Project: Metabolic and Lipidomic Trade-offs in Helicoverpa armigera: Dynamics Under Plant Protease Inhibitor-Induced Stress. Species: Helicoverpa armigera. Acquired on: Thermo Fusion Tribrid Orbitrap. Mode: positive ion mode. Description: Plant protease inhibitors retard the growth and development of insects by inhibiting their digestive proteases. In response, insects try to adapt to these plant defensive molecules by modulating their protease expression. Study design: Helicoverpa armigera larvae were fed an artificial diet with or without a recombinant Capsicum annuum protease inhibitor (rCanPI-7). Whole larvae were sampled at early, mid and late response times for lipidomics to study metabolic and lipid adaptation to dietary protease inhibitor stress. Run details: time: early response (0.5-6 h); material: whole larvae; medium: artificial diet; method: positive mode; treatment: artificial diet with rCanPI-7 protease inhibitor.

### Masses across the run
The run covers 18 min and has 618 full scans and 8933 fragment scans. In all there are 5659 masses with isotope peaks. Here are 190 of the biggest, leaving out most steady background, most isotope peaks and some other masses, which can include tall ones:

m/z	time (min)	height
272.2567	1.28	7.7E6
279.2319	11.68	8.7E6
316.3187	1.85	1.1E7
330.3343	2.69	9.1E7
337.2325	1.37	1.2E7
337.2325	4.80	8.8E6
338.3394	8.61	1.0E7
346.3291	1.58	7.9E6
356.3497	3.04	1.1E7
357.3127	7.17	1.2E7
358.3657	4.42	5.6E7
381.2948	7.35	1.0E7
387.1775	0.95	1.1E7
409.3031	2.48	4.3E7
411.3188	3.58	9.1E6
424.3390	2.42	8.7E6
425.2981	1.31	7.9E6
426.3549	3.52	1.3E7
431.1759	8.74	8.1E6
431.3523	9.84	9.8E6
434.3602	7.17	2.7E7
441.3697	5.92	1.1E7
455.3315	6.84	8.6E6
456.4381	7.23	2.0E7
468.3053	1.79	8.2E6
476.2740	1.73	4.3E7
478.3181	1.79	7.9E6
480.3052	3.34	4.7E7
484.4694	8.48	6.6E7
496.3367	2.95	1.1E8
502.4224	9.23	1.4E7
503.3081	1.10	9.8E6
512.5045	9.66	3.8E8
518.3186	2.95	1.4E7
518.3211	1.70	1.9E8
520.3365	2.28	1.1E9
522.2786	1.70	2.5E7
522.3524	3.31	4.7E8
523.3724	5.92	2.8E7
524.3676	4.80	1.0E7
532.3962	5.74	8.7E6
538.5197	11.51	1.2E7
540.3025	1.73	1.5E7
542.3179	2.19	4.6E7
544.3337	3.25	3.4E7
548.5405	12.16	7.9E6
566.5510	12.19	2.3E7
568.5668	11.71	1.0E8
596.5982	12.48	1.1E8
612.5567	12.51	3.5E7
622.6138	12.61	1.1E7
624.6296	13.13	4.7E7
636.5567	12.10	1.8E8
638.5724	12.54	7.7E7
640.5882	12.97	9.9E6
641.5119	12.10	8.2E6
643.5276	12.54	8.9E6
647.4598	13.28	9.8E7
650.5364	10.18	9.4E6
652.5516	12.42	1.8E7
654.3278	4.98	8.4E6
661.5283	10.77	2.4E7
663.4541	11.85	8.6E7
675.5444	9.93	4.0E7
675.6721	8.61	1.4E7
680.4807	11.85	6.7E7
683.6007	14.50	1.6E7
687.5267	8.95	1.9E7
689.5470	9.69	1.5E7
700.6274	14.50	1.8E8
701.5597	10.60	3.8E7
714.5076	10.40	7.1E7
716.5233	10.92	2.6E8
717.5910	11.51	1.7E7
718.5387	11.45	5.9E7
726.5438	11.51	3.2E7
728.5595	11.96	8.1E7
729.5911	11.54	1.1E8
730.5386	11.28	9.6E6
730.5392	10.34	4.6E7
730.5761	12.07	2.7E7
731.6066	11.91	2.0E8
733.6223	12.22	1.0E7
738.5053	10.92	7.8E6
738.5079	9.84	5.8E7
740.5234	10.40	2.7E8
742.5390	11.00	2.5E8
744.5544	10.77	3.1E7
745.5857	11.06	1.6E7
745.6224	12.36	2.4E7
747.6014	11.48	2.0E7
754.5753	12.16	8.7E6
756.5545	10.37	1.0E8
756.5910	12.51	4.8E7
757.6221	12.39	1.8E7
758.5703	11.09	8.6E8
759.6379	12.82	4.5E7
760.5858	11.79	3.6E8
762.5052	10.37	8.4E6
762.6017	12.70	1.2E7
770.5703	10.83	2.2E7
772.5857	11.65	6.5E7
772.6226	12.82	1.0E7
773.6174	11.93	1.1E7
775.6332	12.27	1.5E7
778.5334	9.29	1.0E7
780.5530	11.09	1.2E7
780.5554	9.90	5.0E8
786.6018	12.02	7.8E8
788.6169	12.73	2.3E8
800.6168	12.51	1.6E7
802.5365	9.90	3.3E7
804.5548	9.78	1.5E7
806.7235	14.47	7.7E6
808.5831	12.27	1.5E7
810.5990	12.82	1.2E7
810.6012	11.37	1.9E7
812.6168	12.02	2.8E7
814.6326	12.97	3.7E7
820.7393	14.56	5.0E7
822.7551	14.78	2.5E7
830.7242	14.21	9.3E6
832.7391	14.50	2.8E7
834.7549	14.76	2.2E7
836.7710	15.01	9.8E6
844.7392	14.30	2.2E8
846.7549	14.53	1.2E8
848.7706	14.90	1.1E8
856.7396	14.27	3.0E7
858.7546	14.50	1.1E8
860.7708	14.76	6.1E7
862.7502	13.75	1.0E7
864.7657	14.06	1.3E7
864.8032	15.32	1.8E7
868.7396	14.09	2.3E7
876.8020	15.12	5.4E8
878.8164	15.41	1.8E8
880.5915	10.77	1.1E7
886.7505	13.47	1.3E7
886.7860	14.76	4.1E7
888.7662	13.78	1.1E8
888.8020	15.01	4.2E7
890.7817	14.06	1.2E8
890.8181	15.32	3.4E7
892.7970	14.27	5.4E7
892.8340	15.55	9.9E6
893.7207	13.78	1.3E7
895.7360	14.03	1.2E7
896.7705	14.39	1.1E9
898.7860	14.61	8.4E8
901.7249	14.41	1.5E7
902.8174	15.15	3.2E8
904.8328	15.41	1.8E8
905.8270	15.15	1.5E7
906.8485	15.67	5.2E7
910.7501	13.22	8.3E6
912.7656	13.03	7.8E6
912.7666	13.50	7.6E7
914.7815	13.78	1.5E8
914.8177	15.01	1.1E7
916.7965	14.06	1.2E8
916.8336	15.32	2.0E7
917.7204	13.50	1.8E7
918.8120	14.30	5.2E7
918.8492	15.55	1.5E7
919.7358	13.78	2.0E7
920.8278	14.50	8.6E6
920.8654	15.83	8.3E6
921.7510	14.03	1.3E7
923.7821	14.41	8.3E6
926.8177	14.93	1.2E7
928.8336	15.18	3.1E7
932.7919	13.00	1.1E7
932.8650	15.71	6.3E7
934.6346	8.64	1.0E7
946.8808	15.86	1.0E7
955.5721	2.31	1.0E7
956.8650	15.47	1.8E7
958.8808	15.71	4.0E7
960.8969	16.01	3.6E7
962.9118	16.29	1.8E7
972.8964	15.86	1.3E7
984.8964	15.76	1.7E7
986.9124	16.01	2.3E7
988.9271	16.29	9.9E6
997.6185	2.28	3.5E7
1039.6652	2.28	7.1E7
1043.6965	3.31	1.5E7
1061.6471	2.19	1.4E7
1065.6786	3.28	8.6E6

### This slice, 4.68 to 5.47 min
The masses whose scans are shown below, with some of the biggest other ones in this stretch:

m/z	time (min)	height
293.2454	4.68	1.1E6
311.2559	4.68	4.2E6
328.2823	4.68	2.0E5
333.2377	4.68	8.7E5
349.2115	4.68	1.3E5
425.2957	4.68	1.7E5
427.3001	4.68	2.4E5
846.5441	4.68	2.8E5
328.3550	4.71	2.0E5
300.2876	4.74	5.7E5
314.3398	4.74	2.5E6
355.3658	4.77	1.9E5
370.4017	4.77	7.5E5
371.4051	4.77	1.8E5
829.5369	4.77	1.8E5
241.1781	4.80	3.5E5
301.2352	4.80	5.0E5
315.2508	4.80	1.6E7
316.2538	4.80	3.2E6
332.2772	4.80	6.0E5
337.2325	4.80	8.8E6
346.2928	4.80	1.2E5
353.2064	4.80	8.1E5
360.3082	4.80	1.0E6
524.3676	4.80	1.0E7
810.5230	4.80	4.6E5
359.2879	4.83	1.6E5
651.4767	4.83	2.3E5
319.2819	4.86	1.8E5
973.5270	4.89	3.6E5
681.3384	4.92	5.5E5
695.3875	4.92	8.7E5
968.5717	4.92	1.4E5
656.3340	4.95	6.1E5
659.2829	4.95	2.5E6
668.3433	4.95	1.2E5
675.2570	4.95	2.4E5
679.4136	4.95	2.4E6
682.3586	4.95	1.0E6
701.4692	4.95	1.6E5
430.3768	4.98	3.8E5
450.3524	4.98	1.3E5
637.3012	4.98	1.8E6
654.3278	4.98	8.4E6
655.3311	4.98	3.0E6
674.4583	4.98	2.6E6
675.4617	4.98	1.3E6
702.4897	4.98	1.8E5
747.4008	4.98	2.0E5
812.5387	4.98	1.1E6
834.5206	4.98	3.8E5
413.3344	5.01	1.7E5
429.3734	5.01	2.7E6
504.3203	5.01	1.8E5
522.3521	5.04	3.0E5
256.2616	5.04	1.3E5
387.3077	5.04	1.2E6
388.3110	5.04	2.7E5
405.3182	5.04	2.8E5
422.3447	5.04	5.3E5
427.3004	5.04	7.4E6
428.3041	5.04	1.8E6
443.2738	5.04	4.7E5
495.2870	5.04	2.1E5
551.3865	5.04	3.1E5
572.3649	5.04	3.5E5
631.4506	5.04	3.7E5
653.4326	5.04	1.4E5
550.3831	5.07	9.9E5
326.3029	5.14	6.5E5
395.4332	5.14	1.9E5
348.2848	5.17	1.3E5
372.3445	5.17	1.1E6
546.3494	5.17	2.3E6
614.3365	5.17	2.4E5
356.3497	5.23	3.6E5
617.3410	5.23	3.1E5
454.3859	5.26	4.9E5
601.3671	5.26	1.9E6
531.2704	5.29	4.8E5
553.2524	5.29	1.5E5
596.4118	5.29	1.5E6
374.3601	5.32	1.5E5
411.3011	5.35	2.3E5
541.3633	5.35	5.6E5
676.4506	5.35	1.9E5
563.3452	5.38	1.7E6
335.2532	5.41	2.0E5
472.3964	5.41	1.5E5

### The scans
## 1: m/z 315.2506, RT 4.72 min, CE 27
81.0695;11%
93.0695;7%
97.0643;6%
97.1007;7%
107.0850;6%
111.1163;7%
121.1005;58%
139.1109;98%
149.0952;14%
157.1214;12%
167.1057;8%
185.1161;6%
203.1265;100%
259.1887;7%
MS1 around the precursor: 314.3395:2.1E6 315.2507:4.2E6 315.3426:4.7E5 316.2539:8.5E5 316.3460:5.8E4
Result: Dibutyl sebacate, C18H34O4, [M+H]+, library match (level 2). SMILES CCCCOC(=O)CCCCCCCCC(=O)OCCCC.
Annotated peaks:
81.0695 = C6H9+
93.0695 = C7H9+
97.0643 = C6H9O+
97.1007 = C7H13+
107.0850 = C8H11+
111.1163 = C8H15+
121.1005 = C9H13+
139.1109 = C9H15O+
149.0952 = C10H13O+
157.1214 = C9H17O2+ (*CCCCC(=O)OCCCC)
167.1057 = C10H15O2+
185.1161 = C10H17O3+
203.1265 = C10H19O4+
259.1887 = C14H27O4+ (*OC(=O)CCCCCCCCC(=O)OCCCC)

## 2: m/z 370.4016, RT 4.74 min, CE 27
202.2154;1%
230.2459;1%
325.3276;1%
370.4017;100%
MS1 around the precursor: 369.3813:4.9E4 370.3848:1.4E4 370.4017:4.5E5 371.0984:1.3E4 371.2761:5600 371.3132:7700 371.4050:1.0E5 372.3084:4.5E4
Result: Best ion formula, uncertain: C24H52NO+. Confidence 0.79.
Annotated peaks:
202.2154 = C12H28NO+
230.2459 = C14H32NO+
370.4017 = C24H52NO+ (precursor)

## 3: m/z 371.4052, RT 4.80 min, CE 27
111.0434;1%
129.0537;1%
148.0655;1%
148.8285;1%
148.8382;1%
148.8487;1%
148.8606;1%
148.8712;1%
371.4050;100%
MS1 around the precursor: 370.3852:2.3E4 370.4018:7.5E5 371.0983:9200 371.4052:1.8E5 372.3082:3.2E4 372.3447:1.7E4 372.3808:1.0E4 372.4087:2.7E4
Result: Best ion formula, uncertain: C24H52NO+. The selected precursor is its M+1 isotope peak.

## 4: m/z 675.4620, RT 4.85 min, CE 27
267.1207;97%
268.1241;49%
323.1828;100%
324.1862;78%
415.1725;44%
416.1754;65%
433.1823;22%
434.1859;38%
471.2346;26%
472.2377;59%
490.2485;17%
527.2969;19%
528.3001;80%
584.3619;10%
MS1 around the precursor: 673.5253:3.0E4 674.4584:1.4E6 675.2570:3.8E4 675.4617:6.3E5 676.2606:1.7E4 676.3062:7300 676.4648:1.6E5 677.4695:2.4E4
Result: Best ion formula, uncertain: C39H64NO8+. The selected precursor is its M+1 isotope peak.

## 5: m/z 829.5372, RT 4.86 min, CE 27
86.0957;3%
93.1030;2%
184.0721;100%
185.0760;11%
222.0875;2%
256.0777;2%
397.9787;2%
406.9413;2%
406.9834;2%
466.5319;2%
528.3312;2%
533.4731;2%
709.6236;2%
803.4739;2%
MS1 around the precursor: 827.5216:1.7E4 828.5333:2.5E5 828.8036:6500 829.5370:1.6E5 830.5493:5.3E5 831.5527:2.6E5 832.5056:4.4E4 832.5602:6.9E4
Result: Best ion formula, uncertain: C44H79NO11P+. The selected precursor is its M+1 isotope peak. Confidence 0.76.

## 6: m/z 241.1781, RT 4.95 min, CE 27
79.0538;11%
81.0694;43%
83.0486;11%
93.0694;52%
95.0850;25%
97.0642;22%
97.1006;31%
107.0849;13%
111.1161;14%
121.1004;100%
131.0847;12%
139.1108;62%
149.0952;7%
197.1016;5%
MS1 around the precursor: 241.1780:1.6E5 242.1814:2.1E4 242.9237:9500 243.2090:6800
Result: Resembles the [M+H-H2O]+ spectrum of 10-Methoxy-10-oxodecanoic acid (COC(=O)CCCCCCCCC(=O)O, m/z 199.1329); the precursor differs by +C3H6. (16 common, 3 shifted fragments) Ion formula C14H25O3+. Likely change: C3H6 more (longer chain). The scaffold is a hypothesis.
Annotated peaks:
79.0538 = C6H7+
81.0694 = C6H9+
83.0486 = C5H7O+
93.0694 = C7H9+
95.0850 = C7H11+
97.0642 = C6H9O+
97.1006 = C7H13+
107.0849 = C8H11+
111.1161 = C8H15+
121.1004 = C9H13+
131.0847 = C10H11+
139.1108 = C9H15O+

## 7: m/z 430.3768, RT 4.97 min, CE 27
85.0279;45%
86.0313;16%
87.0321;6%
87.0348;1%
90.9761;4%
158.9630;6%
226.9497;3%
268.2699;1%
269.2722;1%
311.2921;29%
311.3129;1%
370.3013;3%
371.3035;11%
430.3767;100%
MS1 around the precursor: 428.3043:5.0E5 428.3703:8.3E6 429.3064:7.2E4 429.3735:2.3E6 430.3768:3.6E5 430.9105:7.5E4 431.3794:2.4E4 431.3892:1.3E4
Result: Neutral losses: C3H9N to 371.3035. Small ions: 85.0279 C4H5O2+.

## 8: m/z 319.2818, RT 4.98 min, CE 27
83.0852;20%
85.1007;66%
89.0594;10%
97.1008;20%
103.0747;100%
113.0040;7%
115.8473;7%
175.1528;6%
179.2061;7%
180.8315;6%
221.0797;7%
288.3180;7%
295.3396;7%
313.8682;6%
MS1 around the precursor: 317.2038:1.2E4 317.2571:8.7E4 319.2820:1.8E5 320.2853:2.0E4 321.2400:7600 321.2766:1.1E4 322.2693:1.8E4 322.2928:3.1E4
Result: Ion C18H39O4+, likely [M+H]+ of C18H38O4; structure open. Confidence 0.93.
Annotated peaks:
83.0852 = C6H11+
85.1007 = C6H13+
97.1008 = C7H13+
103.0747 = C5H11O2+
Ranked candidates for C18H38O4 [M+H]+:
1-[2-[2-(2-methoxyethoxy)ethoxy]ethoxy]undecane, CCCCCCCCCCCOCCOCCOCCOC 0.11
none of these 0.89

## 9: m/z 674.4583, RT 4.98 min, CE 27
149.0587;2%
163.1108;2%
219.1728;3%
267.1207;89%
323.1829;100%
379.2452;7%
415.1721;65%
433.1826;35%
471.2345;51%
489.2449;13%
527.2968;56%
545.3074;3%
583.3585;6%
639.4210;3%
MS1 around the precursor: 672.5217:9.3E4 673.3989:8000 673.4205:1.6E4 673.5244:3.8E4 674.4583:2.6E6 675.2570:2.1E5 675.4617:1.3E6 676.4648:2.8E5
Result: [M+NH4]+ of C39H60O8, probably CC(C)(C)c1cc(CCC(=O)OCC(CO)(CO)COC(=O)CCc2cc(C(C)(C)C)c(O)c(C(C)(C)C)c2)cc(C(C)(C)C)c1O. Confidence 0.76. Class: Benzene and substituted derivatives.
Annotated peaks:
267.1207 = C14H19O5+
323.1829 = C18H27O5+
379.2452 = C22H35O5+
433.1826 = C23H29O8+
489.2449 = C27H37O8+
Ranked candidates for C39H60O8 [M+NH4]+:
CC(C)(C)c1cc(CCC(=O)OCC(CO)(CO)COC(=O)CCc2cc(C(C)(C)C)c(O)c(C(C)(C)C)c2)cc(C(C)(C)C)c1O 0.76
none of these 0.24

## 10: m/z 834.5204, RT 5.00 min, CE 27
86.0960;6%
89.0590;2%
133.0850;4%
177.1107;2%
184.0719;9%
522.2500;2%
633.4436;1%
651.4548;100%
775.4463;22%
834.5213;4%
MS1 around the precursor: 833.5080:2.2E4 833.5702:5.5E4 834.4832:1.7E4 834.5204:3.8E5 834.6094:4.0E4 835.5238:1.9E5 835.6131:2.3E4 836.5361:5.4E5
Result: Best ion formula, uncertain: C44H78NNaO10P+. Confidence 0.87. Class: Glycerophospholipids. Another ion of the same compound would help confirm this.
Annotated peaks:
86.0960 = C5H12N+
775.4463 = C41H69NaO10P+ (C3H9N lost)
834.5213 = C44H78NNaO10P+ (precursor)

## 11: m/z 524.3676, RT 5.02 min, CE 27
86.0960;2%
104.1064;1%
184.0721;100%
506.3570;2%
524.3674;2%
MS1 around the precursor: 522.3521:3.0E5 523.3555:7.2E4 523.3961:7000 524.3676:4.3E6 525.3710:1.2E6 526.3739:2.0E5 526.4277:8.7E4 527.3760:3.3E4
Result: Composition C26H55NO7P+; not identified further. Confidence 1.00. Class: Glycerophospholipids.
Annotated peaks:
184.0721 = C5H15NO4P+
524.3674 = C26H55NO7P+ (precursor)

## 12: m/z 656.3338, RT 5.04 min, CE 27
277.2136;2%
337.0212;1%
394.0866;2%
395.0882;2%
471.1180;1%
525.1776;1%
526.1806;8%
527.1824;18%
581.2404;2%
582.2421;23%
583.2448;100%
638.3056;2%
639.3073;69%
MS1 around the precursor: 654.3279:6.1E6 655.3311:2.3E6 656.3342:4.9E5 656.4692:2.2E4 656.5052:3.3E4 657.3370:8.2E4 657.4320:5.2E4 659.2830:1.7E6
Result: Neutral losses: NH3 to 639.3073. Formula candidates: C38H46N3O7+ 0.16.

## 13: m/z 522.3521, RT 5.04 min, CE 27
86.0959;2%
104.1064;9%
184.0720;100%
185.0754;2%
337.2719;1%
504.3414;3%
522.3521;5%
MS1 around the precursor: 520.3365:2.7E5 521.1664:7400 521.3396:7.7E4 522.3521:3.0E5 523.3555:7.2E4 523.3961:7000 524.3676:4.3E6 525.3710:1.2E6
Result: Composition C26H53NO7P+; not identified further. Confidence 1.00. Class: Glycerophospholipids.
Annotated peaks:
104.1064 = C5H14NO+
184.0720 = C5H15NO4P+
522.3521 = C26H53NO7P+ (precursor)

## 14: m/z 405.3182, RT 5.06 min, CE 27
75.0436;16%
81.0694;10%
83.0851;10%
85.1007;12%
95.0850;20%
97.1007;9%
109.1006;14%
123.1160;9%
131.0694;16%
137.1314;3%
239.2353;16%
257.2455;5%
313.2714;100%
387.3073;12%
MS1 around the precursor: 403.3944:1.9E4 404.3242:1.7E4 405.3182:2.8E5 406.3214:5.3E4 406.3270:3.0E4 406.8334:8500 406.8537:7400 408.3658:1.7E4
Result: Tentatively [3-(2,3-dihydroxypropoxy)-2-hydroxypropyl] hexadecanoate, CCCCCCCCCCCCCCCC(=O)OCC(O)COCC(O)CO or a related isomer (C22H44O6, [M+H]+). Confidence 0.51. Class: Glycerolipids.
Annotated peaks:
75.0436 = C3H7O2+
81.0694 = C6H9+
83.0851 = C6H11+
85.1007 = C6H13+
95.0850 = C7H11+
97.1007 = C7H13+
109.1006 = C8H13+
123.1160 = C9H15+
131.0694 = C6H11O3+
239.2353 = C16H31O+
257.2455 = C16H33O2+
313.2714 = C19H37O3+ (C3H8O3 lost)
387.3073 = C22H43O5+ (H2O lost)
Ranked candidates for C22H44O6 [M+H]+:
[3-(2,3-dihydroxypropoxy)-2-hydroxypropyl] hexadecanoate, CCCCCCCCCCCCCCCC(=O)OCC(O)COCC(O)CO 0.29
CCCCCCCCCCCCCCCC(=O)OC(CO)COCC(O)CO (in silico) 0.03
none of these 0.68

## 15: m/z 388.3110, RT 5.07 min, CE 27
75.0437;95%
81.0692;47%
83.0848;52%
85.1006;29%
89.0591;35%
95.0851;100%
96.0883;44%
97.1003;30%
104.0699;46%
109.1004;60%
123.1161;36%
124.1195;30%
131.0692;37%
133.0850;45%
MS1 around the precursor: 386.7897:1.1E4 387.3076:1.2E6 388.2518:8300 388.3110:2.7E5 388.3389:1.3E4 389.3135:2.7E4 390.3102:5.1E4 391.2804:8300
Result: Best ion formula, uncertain: C22H43O5+. The selected precursor is its M+1 isotope peak. Confidence 0.81.

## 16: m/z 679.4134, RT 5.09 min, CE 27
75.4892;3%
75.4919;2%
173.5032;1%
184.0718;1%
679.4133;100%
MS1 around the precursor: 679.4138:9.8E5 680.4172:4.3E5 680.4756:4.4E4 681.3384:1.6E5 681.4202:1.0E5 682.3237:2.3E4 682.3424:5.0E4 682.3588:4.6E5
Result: Comes out with scan 9, and together they fit one molecule, C39H60O8, as [M+NH4]+ there and [M+Na]+ here. The ion is then C39H60NaO8+.

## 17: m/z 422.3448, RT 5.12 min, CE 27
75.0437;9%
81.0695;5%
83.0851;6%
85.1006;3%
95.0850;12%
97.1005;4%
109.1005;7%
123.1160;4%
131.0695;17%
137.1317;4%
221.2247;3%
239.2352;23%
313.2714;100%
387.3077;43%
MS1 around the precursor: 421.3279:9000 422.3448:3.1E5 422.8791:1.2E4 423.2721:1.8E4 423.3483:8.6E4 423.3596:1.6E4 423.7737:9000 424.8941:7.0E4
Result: Appears at about the same time as scan 14, and the two masses fit one molecule, C22H44O6, as [M+H]+ there and [M+NH4]+ here. So this ion is probably C22H48NO6+.
Annotated peaks:
75.0437 = C3H7O2+
81.0695 = C6H9+
83.0851 = C6H11+
95.0850 = C7H11+
109.1005 = C8H13+
123.1160 = C9H15+
131.0695 = C6H11O3+
137.1317 = C10H17+
313.2714 = C19H37O3+
387.3077 = C22H43O5+ (H2O + NH3 lost)
Ranked candidates for C22H44O6 [M+NH4]+:
[3-(2,3-dihydroxypropoxy)-2-hydroxypropyl] hexadecanoate, CCCCCCCCCCCCCCCC(=O)OCC(O)COCC(O)CO 0.44
CC(C)CCCCCCCCCCCCC(=O)OCC(O)COCC(O)CO 0.05
[2-(2,3-dihydroxypropoxy)-3-hydroxypropyl] hexadecanoate, CCCCCCCCCCCCCCCC(=O)OCC(CO)OCC(O)CO 0.04
CCCCCCCCCCCCCCCC(=O)OC(CO)COCC(O)CO (in silico) 0.03
none of these 0.44

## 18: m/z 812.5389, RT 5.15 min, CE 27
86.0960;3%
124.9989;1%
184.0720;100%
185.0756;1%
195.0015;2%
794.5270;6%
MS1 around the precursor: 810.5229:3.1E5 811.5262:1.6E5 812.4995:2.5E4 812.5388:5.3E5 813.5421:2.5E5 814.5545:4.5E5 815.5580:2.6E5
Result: Composition C44H79NO10P+; not identified further. Confidence 0.97. Class: Glycerophospholipids.
Annotated peaks:
184.0720 = C5H15NO4P+
794.5270 = C44H77NO9P+ (H2O lost)

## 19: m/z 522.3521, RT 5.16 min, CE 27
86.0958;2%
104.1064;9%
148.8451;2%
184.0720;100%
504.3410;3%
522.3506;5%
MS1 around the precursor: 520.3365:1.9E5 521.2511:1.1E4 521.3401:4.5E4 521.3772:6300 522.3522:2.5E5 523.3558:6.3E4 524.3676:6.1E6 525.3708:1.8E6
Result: Composition C26H53NO7P+; not identified further. Confidence 1.00. Class: Glycerophospholipids.
Annotated peaks:
104.1064 = C5H14NO+
184.0720 = C5H15NO4P+
522.3506 = C26H53NO7P+ (precursor)

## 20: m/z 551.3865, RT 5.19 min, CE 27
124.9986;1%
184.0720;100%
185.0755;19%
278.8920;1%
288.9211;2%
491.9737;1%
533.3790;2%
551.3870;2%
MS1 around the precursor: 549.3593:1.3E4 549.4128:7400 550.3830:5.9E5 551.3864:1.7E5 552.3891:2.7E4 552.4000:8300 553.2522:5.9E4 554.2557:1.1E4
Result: Composition C28H57NO7P+; not identified further. The selected precursor is its M+1 isotope peak. Confidence 0.97.

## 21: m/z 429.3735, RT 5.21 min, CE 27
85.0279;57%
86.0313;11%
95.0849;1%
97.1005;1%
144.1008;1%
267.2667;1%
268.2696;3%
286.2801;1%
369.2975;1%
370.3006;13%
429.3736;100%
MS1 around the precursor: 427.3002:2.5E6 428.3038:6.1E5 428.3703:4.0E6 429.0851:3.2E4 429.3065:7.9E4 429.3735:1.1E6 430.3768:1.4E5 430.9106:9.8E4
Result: Small ions: 85.0279 C4H5O2+. Formula candidates: C29H49O2+ 0.26.

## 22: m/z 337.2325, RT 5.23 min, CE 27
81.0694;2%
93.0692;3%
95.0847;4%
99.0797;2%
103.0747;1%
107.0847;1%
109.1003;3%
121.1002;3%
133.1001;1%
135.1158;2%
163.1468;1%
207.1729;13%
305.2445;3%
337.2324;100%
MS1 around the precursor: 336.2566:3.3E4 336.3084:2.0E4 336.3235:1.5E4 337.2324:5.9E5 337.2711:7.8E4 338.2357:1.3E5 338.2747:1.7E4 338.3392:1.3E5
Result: This mass peaks at the same time as that of scan 1, and together they fit one molecule, C18H34O4, as [M+H]+ there and [M+Na]+ here. [M+Na]+ of C18H34O4, probably Dibutyl sebacate, CCCCOC(=O)CCCCCCCCC(=O)OCCCC. Confidence 0.79. Class: Fatty Acyls. Another ion of the same compound would help confirm this.
Annotated peaks:
81.0694 = C6H9+
93.0692 = C7H9+
95.0847 = C7H11+
99.0797 = C6H11O+
103.0747 = C5H11O2+ (*C(=O)OCCCC)
107.0847 = C8H11+
109.1003 = C8H13+
121.1002 = C9H13+
133.1001 = C10H13+
135.1158 = C10H15+
163.1468 = C12H19+
207.1729 = C14H23O+
337.2324 = C18H34NaO4+ (precursor)

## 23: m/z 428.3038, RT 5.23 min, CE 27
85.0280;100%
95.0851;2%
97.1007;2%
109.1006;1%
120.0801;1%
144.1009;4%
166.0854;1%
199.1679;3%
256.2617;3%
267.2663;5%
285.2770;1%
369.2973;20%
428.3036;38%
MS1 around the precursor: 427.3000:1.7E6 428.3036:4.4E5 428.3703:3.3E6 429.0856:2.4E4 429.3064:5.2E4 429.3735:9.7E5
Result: Small ions: 85.0280 C4H5O2+. Formula candidates: C23H42NO6+ 0.24. The spectrum may be mixed.

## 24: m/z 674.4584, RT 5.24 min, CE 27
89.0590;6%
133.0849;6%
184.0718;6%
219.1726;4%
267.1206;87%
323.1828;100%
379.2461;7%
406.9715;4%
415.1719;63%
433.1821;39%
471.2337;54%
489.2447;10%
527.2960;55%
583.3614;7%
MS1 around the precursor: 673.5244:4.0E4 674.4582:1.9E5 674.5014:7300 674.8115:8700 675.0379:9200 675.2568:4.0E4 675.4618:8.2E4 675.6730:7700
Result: [M+NH4]+ of C39H60O8, probably CC(C)(C)c1cc(CCC(=O)OCC(CO)(CO)COC(=O)CCc2cc(C(C)(C)C)c(O)c(C(C)(C)C)c2)cc(C(C)(C)C)c1O. Confidence 0.75. Class: Benzene and substituted derivatives.
Annotated peaks:
219.1726 = C15H23O+ (*Cc1cc(C(C)(C)C)c(O)c(C(C)(C)C)c1)
267.1206 = C14H19O5+
323.1828 = C18H27O5+
379.2461 = C22H35O5+
433.1821 = C23H29O8+
489.2447 = C27H37O8+
Ranked candidates for C39H60O8 [M+NH4]+:
CC(C)(C)c1cc(CCC(=O)OCC(CO)(CO)COC(=O)CCc2cc(C(C)(C)C)c(O)c(C(C)(C)C)c2)cc(C(C)(C)C)c1O 0.75
none of these 0.25

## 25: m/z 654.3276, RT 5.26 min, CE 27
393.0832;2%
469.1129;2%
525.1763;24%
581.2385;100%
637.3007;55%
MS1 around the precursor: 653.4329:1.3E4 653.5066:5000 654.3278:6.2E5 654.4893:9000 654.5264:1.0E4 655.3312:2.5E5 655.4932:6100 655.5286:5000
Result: Best ion formula, uncertain: C33H54NO8P2+. Confidence 0.58.
Annotated peaks:
525.1763 = C25H35O8P2+
581.2385 = C29H43O8P2+ (C4H11N lost)
637.3007 = C33H51O8P2+ (NH3 lost)
Ranked candidates for C33H50O8P2 [M+NH4]+:
CC(C)(C)c1ccc(OP2(=O)OCC3(CO2)COP(=O)(Oc2ccc(C(C)(C)C)cc2C(C)(C)C)OC3)c(C(C)(C)C)c1 0.33
none of these 0.67

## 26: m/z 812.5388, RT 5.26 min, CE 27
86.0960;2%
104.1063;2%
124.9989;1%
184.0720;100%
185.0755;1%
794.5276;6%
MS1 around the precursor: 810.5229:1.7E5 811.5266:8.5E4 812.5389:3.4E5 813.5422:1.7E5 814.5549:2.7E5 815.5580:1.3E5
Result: Composition C44H79NO10P+; not identified further. Confidence 0.97. Class: Glycerophospholipids.
Annotated peaks:
184.0720 = C5H15NO4P+
794.5276 = C44H77NO9P+ (H2O lost)

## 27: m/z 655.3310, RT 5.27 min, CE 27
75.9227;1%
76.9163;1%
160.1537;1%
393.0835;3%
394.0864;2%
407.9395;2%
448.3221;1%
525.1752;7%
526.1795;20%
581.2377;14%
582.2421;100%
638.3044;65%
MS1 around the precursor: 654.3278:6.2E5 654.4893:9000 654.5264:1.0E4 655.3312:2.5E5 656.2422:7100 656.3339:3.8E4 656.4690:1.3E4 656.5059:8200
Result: Neutral losses: NH3 to 638.3044. Formula candidates: C34H47N4O9+ 0.13; C37H46F3N2O5+ 0.13; C40H45F2N2O4+ 0.11.

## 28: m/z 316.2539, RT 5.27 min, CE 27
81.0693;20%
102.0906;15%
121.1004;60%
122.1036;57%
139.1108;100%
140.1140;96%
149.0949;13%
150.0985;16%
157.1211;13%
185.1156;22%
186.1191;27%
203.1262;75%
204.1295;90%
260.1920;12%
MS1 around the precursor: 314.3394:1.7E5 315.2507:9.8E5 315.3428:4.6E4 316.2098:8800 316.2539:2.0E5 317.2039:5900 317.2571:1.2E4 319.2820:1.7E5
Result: Tentatively Dibutyl sebacate, CCCCOC(=O)CCCCCCCCC(=O)OCCCC (C18H34O4, [M+H]+). The selected precursor is its M+1 isotope peak. Confidence 0.69.

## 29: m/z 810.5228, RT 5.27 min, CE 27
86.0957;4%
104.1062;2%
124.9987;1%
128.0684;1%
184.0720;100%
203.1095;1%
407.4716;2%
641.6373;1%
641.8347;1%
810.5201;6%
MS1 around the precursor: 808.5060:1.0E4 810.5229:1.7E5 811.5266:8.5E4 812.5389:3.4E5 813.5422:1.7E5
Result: Ion C44H77NO10P+, likely [M+H]+ of C44H76NO10P; structure open. Confidence 0.88. Class: Glycerophospholipids.
Annotated peaks:
184.0720 = C5H15NO4P+
810.5201 = C44H77NO10P+ (precursor)
Ranked candidates:
CCCCCCCCCCCCCCCC(=O)OCC(COP(=O)([O-])OCC[N+](C)(C)C)OC(=O)CCCC=CCC1C=CC(=O)C1=CC1OC1CCCCC as [M+H]+ 0.04
CCCCCC=CC=CC(=O)CCCCCCCC(=O)OC(COC(=O)CCCCCCCCc1oc(CCC)c(C)c1C)COP(=O)(O)OCC[N+](C)(C)C as [M+H]+ 0.03
CCC=CCC(O)C=CC=CCCCCCCCC(=O)OC(COC(=O)CCCCCCCCc1oc(CCC)c(C)c1C)COP(=O)(O)OCC[N+](C)(C)C as [M+H]+ 0.03
CCC=CCC(O)C=CC=CCCCCCCCC(=O)OCC(COP(=O)(O)OCC[N+](C)(C)C)OC(=O)CCCCCCCCc1oc(CCC)c(C)c1C as [M+H]+ 0.03
none of these 0.87

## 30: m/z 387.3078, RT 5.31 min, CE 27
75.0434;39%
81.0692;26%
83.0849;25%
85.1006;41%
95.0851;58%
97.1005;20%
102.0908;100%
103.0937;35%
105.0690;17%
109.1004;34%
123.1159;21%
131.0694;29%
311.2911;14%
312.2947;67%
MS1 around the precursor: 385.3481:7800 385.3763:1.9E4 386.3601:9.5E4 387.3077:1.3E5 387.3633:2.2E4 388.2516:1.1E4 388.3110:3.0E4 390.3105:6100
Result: This mass peaks at the same time as that of scan 14, and the two masses fit one molecule, C22H44O6, as [M+H]+ there and [M+H-H2O]+ here. That would make the ion C22H43O5+.
Annotated peaks:
75.0434 = C3H7O2+
81.0692 = C6H9+
83.0849 = C6H11+
85.1006 = C6H13+
95.0851 = C7H11+
97.1005 = C7H13+
105.0690 = C8H9+
109.1004 = C8H13+
123.1159 = C9H15+
131.0694 = C6H11O3+
311.2911 = C20H39O2+ (C2H4O3 lost)

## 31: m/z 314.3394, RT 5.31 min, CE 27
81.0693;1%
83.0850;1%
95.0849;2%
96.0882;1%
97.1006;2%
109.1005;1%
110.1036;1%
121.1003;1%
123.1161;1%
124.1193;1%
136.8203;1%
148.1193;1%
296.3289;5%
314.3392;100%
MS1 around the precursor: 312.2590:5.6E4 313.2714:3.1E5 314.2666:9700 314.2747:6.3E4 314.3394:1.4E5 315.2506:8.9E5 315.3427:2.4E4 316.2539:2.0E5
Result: Best ion formula, uncertain: C20H44NO+. This scan alone may not settle the call. Confidence 0.78.
Annotated peaks:
81.0693 = C6H9+
83.0850 = C6H11+
95.0849 = C7H11+
97.1006 = C7H13+
109.1005 = C8H13+
123.1161 = C9H15+
296.3289 = C20H42N+ (H2O lost)
314.3392 = C20H44NO+ (precursor)

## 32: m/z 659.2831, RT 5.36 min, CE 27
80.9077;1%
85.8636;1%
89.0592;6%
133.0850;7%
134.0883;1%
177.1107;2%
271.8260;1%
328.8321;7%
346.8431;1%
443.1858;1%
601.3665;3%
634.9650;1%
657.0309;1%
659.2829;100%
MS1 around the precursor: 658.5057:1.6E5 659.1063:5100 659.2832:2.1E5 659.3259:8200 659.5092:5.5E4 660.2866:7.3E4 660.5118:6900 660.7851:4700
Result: Comes out with scan 25, and together they fit one molecule, C33H50O8P2, as [M+NH4]+ there and [M+Na]+ here. From this scan alone: Small ions: 89.0592 C4H9O2+. Possible markers: 89.0592 (polyethylene glycol unit).

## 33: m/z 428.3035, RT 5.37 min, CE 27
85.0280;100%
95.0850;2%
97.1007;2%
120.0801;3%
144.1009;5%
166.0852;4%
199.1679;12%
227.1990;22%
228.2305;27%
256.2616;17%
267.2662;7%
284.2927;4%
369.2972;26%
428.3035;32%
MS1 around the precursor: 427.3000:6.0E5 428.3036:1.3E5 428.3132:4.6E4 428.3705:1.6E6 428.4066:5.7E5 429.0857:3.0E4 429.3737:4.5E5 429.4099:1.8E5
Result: Small ions: 85.0280 C4H5O2+. Formula candidates: C23H42NO6+ 0.29. The spectrum may be mixed.

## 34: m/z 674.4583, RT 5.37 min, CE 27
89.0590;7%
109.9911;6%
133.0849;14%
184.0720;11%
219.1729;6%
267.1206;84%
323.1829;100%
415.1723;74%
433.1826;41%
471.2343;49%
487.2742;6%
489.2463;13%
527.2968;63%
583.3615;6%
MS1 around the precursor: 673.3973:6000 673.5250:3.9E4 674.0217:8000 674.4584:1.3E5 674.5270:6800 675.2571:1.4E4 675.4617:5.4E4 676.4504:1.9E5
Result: [M+NH4]+ of C39H60O8, probably CC(C)(C)c1cc(CCC(=O)OCC(CO)(CO)COC(=O)CCc2cc(C(C)(C)C)c(O)c(C(C)(C)C)c2)cc(C(C)(C)C)c1O. Confidence 0.74.
Annotated peaks:
219.1729 = C15H23O+ (*Cc1cc(C(C)(C)C)c(O)c(C(C)(C)C)c1)
267.1206 = C14H19O5+
323.1829 = C18H27O5+
433.1826 = C23H29O8+
489.2463 = C27H37O8+
Ranked candidates for C39H60O8 [M+NH4]+:
CC(C)(C)c1cc(CCC(=O)OCC(CO)(CO)COC(=O)CCc2cc(C(C)(C)C)c(O)c(C(C)(C)C)c2)cc(C(C)(C)C)c1O 0.74
none of these 0.26

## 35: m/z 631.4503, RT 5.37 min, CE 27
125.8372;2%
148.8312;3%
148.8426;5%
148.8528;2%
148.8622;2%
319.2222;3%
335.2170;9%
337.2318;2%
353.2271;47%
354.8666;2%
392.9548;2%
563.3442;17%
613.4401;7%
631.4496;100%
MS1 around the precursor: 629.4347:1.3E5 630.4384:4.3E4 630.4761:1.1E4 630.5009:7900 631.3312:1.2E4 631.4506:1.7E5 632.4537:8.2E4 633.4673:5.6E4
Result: Best ion formula, uncertain: C36H64NaO7+. This scan alone may not settle the call. Confidence 0.72.
Annotated peaks:
337.2318 = C18H34NaO4+
353.2271 = C18H34NaO5+
613.4401 = C36H62NaO6+ (H2O lost)
631.4496 = C36H64NaO7+ (precursor)

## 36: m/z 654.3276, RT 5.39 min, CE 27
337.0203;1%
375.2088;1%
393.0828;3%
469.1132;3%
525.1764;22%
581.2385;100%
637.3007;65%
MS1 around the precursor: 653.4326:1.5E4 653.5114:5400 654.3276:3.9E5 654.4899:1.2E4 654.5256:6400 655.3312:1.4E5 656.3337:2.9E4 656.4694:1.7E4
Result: Best ion formula, uncertain: C33H54NO8P2+. Confidence 0.58.
Annotated peaks:
525.1764 = C25H35O8P2+
581.2385 = C29H43O8P2+ (C4H11N lost)
637.3007 = C33H51O8P2+ (NH3 lost)
Ranked candidates for C33H50O8P2 [M+NH4]+:
CC(C)(C)c1ccc(OP2(=O)OCC3(CO2)COP(=O)(Oc2ccc(C(C)(C)C)cc2C(C)(C)C)OC3)c(C(C)(C)C)c1 0.33
none of these 0.67

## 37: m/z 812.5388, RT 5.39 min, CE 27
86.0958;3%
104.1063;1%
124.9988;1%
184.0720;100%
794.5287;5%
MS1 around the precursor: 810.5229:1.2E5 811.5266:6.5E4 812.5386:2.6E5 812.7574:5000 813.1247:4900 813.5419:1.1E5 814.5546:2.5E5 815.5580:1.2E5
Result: Probably PC 36:5;O2, C44H78NO10P, as [M+H]+. Confidence 0.72.
Annotated peaks:
184.0720 = C5H15NO4P+
794.5287 = C44H77NO9P+ (H2O lost)

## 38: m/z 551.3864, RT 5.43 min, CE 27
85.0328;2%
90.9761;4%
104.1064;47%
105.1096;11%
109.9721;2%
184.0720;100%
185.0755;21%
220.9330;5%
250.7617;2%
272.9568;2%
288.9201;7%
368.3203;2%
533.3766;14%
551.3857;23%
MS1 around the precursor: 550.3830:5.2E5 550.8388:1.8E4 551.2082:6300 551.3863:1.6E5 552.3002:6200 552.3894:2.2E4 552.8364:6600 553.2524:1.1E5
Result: Tentatively the lipid LPC 20:1 (C28H56NO7P, [M+H]+). The selected precursor is its M+1 isotope peak. Confidence 0.63.

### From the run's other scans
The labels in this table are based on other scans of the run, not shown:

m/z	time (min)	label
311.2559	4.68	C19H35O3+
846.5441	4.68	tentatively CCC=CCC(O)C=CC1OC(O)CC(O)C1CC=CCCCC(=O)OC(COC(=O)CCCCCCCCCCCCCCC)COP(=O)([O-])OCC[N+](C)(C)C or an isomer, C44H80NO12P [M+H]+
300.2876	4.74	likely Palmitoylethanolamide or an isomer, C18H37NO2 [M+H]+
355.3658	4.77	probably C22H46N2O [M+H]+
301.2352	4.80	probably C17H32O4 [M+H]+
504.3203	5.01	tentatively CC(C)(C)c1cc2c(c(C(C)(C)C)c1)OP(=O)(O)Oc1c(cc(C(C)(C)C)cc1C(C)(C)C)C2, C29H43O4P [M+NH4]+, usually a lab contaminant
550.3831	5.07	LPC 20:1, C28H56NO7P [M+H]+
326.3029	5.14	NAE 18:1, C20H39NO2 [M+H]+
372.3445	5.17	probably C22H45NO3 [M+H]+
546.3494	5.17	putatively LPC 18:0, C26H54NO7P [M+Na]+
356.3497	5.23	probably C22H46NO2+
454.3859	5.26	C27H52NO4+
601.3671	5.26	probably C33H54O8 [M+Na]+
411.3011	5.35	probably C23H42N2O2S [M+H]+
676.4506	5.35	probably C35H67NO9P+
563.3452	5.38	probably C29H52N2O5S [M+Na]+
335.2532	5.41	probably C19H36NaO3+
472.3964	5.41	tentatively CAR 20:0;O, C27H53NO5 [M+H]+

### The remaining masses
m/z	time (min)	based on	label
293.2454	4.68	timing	probably [M+H-H2O]+ of the molecule that gives 311.2559 (C19H34O3)
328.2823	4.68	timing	probably [M+NH4]+ of the molecule that gives 311.2559 (C19H34O3)
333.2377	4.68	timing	probably [M+Na]+ of the molecule that gives 311.2559 (C19H34O3)
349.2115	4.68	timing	probably [M+K]+ of the molecule that gives 311.2559 (C19H34O3)
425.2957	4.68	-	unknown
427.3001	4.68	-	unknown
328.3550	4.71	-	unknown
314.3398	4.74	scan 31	tentatively C20H44NO+
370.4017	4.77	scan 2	tentatively C24H52NO+
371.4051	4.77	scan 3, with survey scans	probably an isotope peak of 370.4017
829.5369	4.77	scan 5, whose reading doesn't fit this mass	unknown
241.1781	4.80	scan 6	C14H25O3+
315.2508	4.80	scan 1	putatively Dibutyl sebacate, C18H34O4 [M+H]+, usually a lab contaminant
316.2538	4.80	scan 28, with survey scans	probably an isotope peak of 315.2508
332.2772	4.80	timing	probably [M+NH4]+ of the molecule that gives 315.2508 (putatively Dibutyl sebacate), usually a lab contaminant
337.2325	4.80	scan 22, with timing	probably [M+Na]+ of the molecule that gives 315.2508 (putatively Dibutyl sebacate), usually a lab contaminant
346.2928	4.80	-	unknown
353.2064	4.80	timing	probably [M+K]+ of the molecule that gives 315.2508 (putatively Dibutyl sebacate), usually a lab contaminant
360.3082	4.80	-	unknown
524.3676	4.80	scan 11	C26H55NO7P+
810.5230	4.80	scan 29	probably C44H76NO10P [M+H]+
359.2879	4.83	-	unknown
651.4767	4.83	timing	probably [2M+Na]+ of the molecule that gives 315.2508 (putatively Dibutyl sebacate), usually a lab contaminant
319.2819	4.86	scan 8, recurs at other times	probably C18H38O4 [M+H]+ (perhaps background, or a peak's tail)
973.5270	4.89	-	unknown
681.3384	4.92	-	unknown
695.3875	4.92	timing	probably [M+K]+ of the molecule that gives 674.4583 (C39H60O8), usually a lab contaminant
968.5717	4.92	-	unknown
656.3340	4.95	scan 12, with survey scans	probably an isotope peak of 654.3278
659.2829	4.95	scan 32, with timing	probably [M+Na]+ of the molecule that gives 654.3278 (tentatively C33H50O8P2)
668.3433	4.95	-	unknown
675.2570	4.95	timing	probably [M+K]+ of the molecule that gives 654.3278 (tentatively C33H50O8P2)
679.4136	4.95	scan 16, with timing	probably [M+Na]+ of the molecule that gives 674.4583 (C39H60O8), usually a lab contaminant
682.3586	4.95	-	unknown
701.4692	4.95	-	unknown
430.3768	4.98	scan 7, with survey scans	probably an isotope peak of 428.3702
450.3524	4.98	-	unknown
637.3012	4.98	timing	probably [M+H]+ of the molecule that gives 654.3278 (tentatively C33H50O8P2)
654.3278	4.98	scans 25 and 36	tentatively C33H54NO8P2+, which with 637.3012, 659.2829 and 675.2570 fits [M+NH4]+ of C33H50O8P2
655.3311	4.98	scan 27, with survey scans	probably an isotope peak of 654.3278
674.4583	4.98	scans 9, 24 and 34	likely CC(C)(C)c1cc(CCC(=O)OCC(CO)(CO)COC(=O)CCc2cc(C(C)(C)C)c(O)c(C(C)(C)C)c2)cc(C(C)(C)C)c1O, C39H60O8 [M+NH4]+, usually a lab contaminant
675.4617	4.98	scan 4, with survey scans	probably an isotope peak of 674.4583
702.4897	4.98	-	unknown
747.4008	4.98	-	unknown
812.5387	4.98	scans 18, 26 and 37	likely PC 36:5;O2, C44H78NO10P [M+H]+
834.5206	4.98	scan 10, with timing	probably [M+Na]+ of the molecule that gives 812.5387 (likely PC 36:5;O2)
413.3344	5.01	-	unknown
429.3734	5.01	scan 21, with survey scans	probably an isotope peak of 428.3702
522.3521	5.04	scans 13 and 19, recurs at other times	C26H53NO7P+ (perhaps background, or a peak's tail)
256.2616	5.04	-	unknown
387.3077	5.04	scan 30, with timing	probably [M+H-H2O]+ of the molecule that gives 405.3182 (C22H44O6), usually a lab contaminant
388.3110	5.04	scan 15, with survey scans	probably an isotope peak of 387.3077
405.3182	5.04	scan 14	tentatively [3-(2,3-dihydroxypropoxy)-2-hydroxypropyl] hexadecanoate or an isomer, C22H44O6 [M+H]+, usually a lab contaminant
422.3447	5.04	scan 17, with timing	probably [M+NH4]+ of the molecule that gives 405.3182 (C22H44O6), usually a lab contaminant
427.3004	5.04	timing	probably [M+Na]+ of the molecule that gives 405.3182 (C22H44O6), usually a lab contaminant
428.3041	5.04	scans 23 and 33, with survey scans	probably an isotope peak of 427.3004
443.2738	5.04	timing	probably [M+K]+ of the molecule that gives 405.3182 (C22H44O6), usually a lab contaminant
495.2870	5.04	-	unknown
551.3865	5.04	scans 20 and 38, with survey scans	probably an isotope peak of 550.3831
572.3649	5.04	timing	probably [M+Na]+ of the molecule that gives 550.3831 (LPC 20:1)
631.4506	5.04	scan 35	tentatively C36H64NaO7+
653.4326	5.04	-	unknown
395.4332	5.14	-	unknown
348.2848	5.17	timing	probably [M+Na]+ of the molecule that gives 326.3029 (NAE 18:1)
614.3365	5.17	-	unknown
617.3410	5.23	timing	probably [M+K]+ of the molecule that gives 601.3671 (C33H54O8)
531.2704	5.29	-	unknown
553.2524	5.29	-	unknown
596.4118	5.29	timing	probably [M+NH4]+ of the molecule that gives 601.3671 (C33H54O8)
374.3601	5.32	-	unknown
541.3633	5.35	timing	probably [M+H]+ of the molecule that gives 563.3452 (C29H52N2O5S)

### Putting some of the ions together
- At 4.68 min, 5 masses probably come from one molecule, C19H34O3: 311.2559 [M+H]+, 333.2377 [M+Na]+, 328.2823 [M+NH4]+, 349.2115 [M+K]+ and 293.2454 [M+H-H2O]+.
- At 4.80 min, 5 masses probably come from one molecule, putatively Dibutyl sebacate (C18H34O4), usually a lab contaminant: 315.2508 [M+H]+, 337.2325 [M+Na]+, 332.2772 [M+NH4]+, 353.2064 [M+K]+ and 651.4767 [2M+Na]+.
- At 4.98 min, 3 masses probably come from one molecule, likely CC(C)(C)c1cc(CCC(=O)OCC(CO)(CO)COC(=O)CCc2cc(C(C)(C)C)c(O)c(C(C)(C)C)c2)cc(C(C)(C)C)c1O (C39H60O8), usually a lab contaminant: 674.4583 [M+NH4]+, 679.4136 [M+Na]+ and 695.3875 [M+K]+.
- At 4.98 min, 2 masses probably come from one molecule, likely PC 36:5;O2 (C44H78NO10P): 812.5387 [M+H]+ and 834.5206 [M+Na]+.
- At 4.98 min, 4 masses probably come from one molecule, C33H50O8P2: 654.3278 [M+NH4]+, 637.3012 [M+H]+, 659.2829 [M+Na]+ and 675.2570 [M+K]+.
- At 5.04 min, 5 masses probably come from one molecule, tentatively [3-(2,3-dihydroxypropoxy)-2-hydroxypropyl] hexadecanoate or an isomer (C22H44O6), usually a lab contaminant: 405.3182 [M+H]+, 427.3004 [M+Na]+, 422.3447 [M+NH4]+, 443.2738 [M+K]+ and 387.3077 [M+H-H2O]+.
- At 5.07 min, 2 masses probably come from one molecule, LPC 20:1 (C28H56NO7P): 550.3831 [M+H]+ and 572.3649 [M+Na]+.
- At 5.14 min, 2 masses probably come from one molecule, NAE 18:1 (C20H39NO2): 326.3029 [M+H]+ and 348.2848 [M+Na]+.
- At 5.26 min, 3 masses probably come from one molecule, C33H54O8: 601.3671 [M+Na]+, 596.4118 [M+NH4]+ and 617.3410 [M+K]+.
- At 5.38 min, 2 masses probably come from one molecule, C29H52N2O5S: 563.3452 [M+Na]+ and 541.3633 [M+H]+.